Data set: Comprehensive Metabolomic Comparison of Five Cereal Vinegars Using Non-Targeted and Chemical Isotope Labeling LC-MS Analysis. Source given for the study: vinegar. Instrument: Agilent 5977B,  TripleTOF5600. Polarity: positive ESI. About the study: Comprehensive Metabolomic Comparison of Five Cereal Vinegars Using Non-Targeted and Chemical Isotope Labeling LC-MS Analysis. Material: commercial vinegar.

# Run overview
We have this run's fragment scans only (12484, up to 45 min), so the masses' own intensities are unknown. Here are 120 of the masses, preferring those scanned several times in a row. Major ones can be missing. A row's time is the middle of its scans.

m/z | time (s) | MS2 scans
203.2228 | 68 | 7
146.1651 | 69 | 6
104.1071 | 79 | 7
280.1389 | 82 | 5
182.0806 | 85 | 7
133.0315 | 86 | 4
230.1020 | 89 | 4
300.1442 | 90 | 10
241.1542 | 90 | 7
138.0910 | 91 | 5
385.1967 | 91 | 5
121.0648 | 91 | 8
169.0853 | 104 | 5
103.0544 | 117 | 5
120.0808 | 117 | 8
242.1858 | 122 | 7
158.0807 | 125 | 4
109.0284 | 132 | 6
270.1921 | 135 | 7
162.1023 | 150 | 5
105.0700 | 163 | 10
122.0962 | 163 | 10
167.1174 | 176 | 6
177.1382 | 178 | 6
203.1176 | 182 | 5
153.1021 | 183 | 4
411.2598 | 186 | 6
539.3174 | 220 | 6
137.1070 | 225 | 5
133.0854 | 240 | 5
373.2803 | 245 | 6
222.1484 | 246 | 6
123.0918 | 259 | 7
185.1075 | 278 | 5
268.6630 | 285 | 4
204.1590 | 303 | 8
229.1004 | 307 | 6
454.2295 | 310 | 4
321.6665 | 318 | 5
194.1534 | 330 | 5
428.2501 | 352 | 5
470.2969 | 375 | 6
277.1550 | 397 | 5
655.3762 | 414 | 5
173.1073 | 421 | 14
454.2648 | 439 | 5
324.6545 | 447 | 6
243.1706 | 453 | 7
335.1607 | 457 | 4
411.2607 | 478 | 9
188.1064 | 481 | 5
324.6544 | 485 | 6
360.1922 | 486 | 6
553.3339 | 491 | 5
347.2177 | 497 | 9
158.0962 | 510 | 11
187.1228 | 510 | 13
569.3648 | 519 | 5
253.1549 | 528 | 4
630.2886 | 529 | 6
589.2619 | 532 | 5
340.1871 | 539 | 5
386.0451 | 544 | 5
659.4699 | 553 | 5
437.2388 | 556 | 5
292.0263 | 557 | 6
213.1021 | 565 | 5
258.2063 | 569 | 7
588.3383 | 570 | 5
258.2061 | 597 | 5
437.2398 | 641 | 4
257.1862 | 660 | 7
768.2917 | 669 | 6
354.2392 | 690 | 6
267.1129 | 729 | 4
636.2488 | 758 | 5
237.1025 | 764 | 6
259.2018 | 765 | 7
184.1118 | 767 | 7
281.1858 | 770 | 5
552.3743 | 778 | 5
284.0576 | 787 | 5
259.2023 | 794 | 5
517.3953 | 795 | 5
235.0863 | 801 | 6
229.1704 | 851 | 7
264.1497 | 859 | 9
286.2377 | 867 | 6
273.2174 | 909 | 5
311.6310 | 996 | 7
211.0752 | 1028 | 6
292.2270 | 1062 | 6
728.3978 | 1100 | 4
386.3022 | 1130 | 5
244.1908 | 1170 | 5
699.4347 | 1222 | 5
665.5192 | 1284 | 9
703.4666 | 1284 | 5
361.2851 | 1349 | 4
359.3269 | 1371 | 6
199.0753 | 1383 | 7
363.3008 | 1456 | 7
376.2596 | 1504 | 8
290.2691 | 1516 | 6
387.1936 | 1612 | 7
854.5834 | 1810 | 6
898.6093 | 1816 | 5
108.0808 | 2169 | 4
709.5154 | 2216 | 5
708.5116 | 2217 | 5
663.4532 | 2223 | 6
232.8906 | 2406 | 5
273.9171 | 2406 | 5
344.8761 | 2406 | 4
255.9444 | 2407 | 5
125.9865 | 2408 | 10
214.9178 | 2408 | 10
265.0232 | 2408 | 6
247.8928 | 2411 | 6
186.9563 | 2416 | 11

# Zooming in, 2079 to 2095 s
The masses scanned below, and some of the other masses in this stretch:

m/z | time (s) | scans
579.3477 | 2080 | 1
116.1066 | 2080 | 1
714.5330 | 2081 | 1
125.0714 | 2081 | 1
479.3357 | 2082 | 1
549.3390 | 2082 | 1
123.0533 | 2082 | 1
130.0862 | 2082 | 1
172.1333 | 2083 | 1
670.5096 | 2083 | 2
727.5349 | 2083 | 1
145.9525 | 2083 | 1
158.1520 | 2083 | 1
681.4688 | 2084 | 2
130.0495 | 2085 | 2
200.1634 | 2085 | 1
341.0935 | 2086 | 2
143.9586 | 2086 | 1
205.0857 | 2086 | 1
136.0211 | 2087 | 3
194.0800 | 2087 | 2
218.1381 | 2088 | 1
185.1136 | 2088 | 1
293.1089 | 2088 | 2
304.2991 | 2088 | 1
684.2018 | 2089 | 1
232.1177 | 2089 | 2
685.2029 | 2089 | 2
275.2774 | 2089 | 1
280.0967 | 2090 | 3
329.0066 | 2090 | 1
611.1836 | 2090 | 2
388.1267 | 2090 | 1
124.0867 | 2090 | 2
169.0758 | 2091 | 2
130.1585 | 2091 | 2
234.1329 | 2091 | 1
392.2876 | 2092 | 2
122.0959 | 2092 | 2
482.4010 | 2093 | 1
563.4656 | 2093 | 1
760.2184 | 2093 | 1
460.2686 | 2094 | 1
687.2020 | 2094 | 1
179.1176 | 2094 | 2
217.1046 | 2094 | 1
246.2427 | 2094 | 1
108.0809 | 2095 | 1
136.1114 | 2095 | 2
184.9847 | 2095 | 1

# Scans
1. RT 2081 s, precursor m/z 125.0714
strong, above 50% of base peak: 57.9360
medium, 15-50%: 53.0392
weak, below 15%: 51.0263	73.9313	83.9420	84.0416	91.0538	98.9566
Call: Small ions: 53.0392 C4H5+. No confident formula. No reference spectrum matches.

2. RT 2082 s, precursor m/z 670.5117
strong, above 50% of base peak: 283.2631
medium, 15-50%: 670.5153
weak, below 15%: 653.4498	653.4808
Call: [M+NH4]+ of C34H68O11; a weak lead is CCCCCCCCCCCCCCCC(=O)OCCOCCOCCOCCOCCOCCOCCOCCOCCO or something close to it. This scan alone may not settle the call. (p = 0.52).
Annotated peaks: 670.5153: precursor; 653.4808: C34H69O11+ loss of NH3; 283.2631: C18H35O2+

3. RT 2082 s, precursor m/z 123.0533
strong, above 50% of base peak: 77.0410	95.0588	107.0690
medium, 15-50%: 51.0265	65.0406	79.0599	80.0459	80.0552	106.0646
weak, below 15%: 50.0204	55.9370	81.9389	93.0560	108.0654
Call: Losses from the precursor: CO to 95.0588. No confident formula. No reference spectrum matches.

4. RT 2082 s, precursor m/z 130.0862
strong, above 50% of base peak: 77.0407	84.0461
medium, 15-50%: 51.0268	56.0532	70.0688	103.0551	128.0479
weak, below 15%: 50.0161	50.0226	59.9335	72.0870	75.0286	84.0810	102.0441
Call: Tentative composition C6H12NO2+. The call may need more than this one scan. Some main peaks are unassigned, so the spectrum may be mixed.

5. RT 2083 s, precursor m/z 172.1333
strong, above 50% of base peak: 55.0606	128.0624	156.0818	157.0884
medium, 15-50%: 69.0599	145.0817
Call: Tentative composition C9H18NO2+.

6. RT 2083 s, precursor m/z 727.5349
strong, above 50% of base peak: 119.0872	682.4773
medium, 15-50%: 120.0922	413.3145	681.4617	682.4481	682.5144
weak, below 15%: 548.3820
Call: Losses from the precursor: CH3NO to 682.5144, C2H7N to 682.4773. No confident formula. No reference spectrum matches.

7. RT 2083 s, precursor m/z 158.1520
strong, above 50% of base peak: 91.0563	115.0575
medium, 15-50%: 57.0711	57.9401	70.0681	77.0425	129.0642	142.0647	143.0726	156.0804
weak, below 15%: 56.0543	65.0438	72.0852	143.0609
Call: No confident formula. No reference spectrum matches.

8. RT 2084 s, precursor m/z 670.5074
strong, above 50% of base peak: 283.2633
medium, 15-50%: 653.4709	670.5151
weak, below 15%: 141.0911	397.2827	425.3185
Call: [M+NH4]+ of C34H68O11; a weak lead is CCCCCCCCCCCCCCCC(=O)OCCOCCOCCOCCOCCOCCOCCOCCOCCO or something close to it. (p = 0.62). Class: Fatty Acyls. This scan alone may not settle the call.
Annotated peaks: 670.5151: precursor; 397.2827: C19H41O8+; 283.2633: C18H35O2+; 141.0911: C8H13O2+

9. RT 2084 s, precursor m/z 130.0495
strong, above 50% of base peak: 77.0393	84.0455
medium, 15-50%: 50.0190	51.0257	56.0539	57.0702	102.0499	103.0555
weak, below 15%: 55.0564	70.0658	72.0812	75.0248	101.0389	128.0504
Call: The ion is C5H8NO3+.

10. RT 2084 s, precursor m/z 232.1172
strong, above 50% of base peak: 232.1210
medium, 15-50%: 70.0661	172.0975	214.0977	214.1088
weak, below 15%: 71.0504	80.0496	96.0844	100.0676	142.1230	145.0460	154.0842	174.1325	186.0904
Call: Losses from the precursor: C2H4O2 to 172.0975. Small ions: 80.0496 C5H6N+, 71.0504 C4H7O+, 70.0661 C4H8N+. Commonly read as 70.0661 (proline immonium), though other structures fit. No confident formula. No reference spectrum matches.

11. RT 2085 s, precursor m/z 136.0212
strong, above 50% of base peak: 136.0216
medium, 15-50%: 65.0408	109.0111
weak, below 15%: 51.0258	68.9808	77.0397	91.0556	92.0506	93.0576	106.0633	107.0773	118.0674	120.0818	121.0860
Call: The ion is C7H6NS+. This scan alone may not settle the call.

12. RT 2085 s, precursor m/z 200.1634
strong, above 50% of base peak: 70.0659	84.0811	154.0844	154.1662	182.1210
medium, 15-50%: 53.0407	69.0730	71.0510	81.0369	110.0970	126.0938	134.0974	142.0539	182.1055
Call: Tentative composition C11H22NO2+. This scan alone may not settle the call. Some main peaks are unassigned, so the spectrum may be mixed.

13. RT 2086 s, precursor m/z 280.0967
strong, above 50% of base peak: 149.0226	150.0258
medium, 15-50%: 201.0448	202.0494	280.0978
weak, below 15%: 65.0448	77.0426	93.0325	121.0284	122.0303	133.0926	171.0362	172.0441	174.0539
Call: Tentative composition C17H14NO3+. (p = 0.53).
Annotated peaks: 280.0978: precursor; 202.0494: C11H8NO3+ loss of C6H6; 174.0539: C10H8NO2+ loss of C7H6O; 149.0226: C8H5O3+ loss of C9H9N; 121.0284: C7H5O2+ loss of C10H9NO; 93.0325: C6H5O+ loss of C11H9NO2

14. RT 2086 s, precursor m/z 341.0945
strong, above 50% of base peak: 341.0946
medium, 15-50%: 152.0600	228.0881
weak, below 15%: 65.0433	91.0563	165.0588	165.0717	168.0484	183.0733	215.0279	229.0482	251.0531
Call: Tentative composition C19H18O4P+.

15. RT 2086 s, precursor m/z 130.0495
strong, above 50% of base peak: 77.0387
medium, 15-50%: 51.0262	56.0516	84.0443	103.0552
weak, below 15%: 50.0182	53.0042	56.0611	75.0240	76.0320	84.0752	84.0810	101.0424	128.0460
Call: The ion is C5H8NO3+. Some main peaks are unassigned, so the spectrum may be mixed.

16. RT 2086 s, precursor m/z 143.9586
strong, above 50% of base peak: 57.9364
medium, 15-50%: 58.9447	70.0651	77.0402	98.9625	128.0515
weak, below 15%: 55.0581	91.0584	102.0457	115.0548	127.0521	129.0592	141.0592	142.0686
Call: No confident formula. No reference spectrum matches.

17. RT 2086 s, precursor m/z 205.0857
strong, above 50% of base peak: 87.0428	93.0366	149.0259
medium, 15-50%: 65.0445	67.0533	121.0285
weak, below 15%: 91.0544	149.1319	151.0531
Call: The ion is C12H13O3+. This scan alone may not settle the call. Some main peaks are unassigned, so the spectrum may be mixed.

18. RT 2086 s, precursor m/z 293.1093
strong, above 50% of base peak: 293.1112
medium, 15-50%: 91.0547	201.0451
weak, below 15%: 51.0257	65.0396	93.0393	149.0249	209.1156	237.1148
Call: The ion is C19H18OP+.

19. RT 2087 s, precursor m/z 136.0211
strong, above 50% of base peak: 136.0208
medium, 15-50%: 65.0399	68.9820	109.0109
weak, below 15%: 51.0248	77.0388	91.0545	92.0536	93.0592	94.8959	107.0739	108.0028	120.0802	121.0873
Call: The ion is C7H6NS+. This scan alone may not settle the call.

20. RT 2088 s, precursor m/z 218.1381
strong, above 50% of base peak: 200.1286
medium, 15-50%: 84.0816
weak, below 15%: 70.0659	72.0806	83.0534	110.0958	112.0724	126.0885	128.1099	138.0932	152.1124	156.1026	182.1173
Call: The ion is C10H20NO4+. (p = 1.00).
Annotated peaks: 200.1286: C10H18NO3+ loss of H2O; 182.1173: C10H16NO2+ loss of 2 H2O; 156.1026: C8H14NO2+ loss of C2H6O2; 84.0816: C5H10N+ loss of C5H10O4; 70.0659: C4H8N+ loss of C6H12O4

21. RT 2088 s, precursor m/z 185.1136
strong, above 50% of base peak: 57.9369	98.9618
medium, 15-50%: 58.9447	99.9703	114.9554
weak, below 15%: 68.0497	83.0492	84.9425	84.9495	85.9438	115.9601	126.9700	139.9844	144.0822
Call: Reads as inorganic or metal-containing ion. (p = 0.80)

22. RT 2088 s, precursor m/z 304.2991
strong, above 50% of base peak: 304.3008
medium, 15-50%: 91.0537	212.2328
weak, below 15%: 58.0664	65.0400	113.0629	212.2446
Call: Tentative composition C21H38N+. The call may need more than this one scan. (p = 0.59).
Annotated peaks: 304.3008: precursor; 91.0537: C7H7+; 58.0664: C3H8N+
Ranked candidates for C21H38N [M]+: Benzododecinium, CCCCCCCCCCCC[N+](C)(C)Cc1ccccc1, p=0.47; other, p=0.53

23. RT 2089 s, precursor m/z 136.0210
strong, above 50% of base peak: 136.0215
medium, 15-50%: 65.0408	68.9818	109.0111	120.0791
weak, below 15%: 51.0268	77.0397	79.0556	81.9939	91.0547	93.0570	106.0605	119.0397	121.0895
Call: The ion is C7H6NS+. This scan alone may not settle the call.

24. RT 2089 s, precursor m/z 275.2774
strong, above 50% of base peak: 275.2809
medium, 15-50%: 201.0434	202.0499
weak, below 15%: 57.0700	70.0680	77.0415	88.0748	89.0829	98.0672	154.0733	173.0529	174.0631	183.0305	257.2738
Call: Small ions: 57.0700 C4H9+. No confident formula. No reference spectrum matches.

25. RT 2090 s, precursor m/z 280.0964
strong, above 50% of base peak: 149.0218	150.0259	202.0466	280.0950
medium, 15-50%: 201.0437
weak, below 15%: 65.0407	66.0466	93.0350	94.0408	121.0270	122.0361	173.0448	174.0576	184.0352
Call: The ion is C18H16OP+. The selected precursor is its M+1 isotope peak.

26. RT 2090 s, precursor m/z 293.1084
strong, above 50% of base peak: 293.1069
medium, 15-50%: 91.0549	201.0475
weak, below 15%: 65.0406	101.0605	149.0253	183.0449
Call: Ion C19H18OP+, likely [M+H]+ of C19H17OP; structure open.

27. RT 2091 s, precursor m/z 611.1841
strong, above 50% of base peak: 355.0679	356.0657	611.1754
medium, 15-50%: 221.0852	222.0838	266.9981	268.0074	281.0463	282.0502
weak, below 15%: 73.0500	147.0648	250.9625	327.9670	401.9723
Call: Reads as siloxane background ion. (p = 0.95)

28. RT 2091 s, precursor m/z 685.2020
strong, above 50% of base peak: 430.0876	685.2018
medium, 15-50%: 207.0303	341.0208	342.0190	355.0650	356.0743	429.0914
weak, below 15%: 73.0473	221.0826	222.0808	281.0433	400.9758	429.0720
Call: Reads as siloxane background ion. (p = 0.95)

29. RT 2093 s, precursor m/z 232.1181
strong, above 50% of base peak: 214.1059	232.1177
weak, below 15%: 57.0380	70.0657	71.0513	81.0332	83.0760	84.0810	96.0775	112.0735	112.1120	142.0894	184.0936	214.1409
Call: Tentative composition C10H18NO5+. The call may need more than this one scan. (p = 0.84).
Annotated peaks: 232.1177: precursor; 214.1059: C10H16NO4+ loss of H2O; 112.1120: C7H14N+ loss of C3H4O5; 84.0810: C5H10N+ loss of C5H8O5; 81.0332: C5H5O+ loss of C5H13NO4; 70.0657: C4H8N+ loss of C6H10O5

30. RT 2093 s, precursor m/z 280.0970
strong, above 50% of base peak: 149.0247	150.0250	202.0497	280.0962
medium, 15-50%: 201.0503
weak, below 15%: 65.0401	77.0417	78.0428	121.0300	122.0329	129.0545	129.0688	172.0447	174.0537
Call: Tentative composition C18H16OP+. The selected precursor is its M+1 isotope peak.

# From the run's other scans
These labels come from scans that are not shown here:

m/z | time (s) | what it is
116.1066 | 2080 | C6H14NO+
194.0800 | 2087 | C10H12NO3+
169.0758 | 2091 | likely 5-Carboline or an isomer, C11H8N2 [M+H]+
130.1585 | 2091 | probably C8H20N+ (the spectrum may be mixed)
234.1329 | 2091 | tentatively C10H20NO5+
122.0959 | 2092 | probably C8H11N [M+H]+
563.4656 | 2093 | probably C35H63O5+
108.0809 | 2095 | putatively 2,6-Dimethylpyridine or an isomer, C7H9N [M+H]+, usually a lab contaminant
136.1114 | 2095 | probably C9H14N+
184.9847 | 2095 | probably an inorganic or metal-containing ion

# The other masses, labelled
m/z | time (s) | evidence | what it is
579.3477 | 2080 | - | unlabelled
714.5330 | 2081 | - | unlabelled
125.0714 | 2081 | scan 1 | unlabelled
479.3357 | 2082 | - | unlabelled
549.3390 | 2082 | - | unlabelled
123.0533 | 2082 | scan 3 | unlabelled
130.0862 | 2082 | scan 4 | tentatively C6H12NO2+ (the spectrum may be mixed)
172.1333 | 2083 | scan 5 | tentatively C9H18NO2+
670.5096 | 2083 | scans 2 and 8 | tentatively CCCCCCCCCCCCCCCC(=O)OCCOCCOCCOCCOCCOCCOCCOCCOCCO or an isomer, C34H68O11 [M+NH4]+, usually a lab contaminant
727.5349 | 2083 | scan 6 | unlabelled
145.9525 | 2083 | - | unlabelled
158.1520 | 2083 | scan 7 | unlabelled
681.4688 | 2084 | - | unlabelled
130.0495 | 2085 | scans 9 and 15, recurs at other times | probably C5H8NO3+ (perhaps background, or a peak's tail)
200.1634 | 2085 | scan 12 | tentatively C11H22NO2+ (the spectrum may be mixed)
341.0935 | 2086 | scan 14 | tentatively C19H18O4P+
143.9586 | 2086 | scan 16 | unlabelled
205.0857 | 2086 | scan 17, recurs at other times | probably C12H13O3+ (the spectrum may be mixed) (perhaps background, or a peak's tail)
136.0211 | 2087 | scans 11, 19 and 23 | probably C7H6NS+
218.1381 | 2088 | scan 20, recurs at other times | C10H20NO4+ (perhaps background, or a peak's tail)
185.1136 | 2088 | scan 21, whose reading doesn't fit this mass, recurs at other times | unlabelled (perhaps background, or a peak's tail)
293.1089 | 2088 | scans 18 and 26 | probably C19H17OP [M+H]+
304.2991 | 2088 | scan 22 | tentatively C21H38N+
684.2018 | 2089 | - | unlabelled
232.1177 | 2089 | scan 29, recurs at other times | tentatively C10H18NO5+ (perhaps background, or a peak's tail)
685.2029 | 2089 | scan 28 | probably a siloxane background ion
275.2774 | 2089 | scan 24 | unlabelled
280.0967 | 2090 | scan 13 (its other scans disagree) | tentatively C17H14NO3+
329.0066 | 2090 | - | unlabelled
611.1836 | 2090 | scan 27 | probably a siloxane background ion
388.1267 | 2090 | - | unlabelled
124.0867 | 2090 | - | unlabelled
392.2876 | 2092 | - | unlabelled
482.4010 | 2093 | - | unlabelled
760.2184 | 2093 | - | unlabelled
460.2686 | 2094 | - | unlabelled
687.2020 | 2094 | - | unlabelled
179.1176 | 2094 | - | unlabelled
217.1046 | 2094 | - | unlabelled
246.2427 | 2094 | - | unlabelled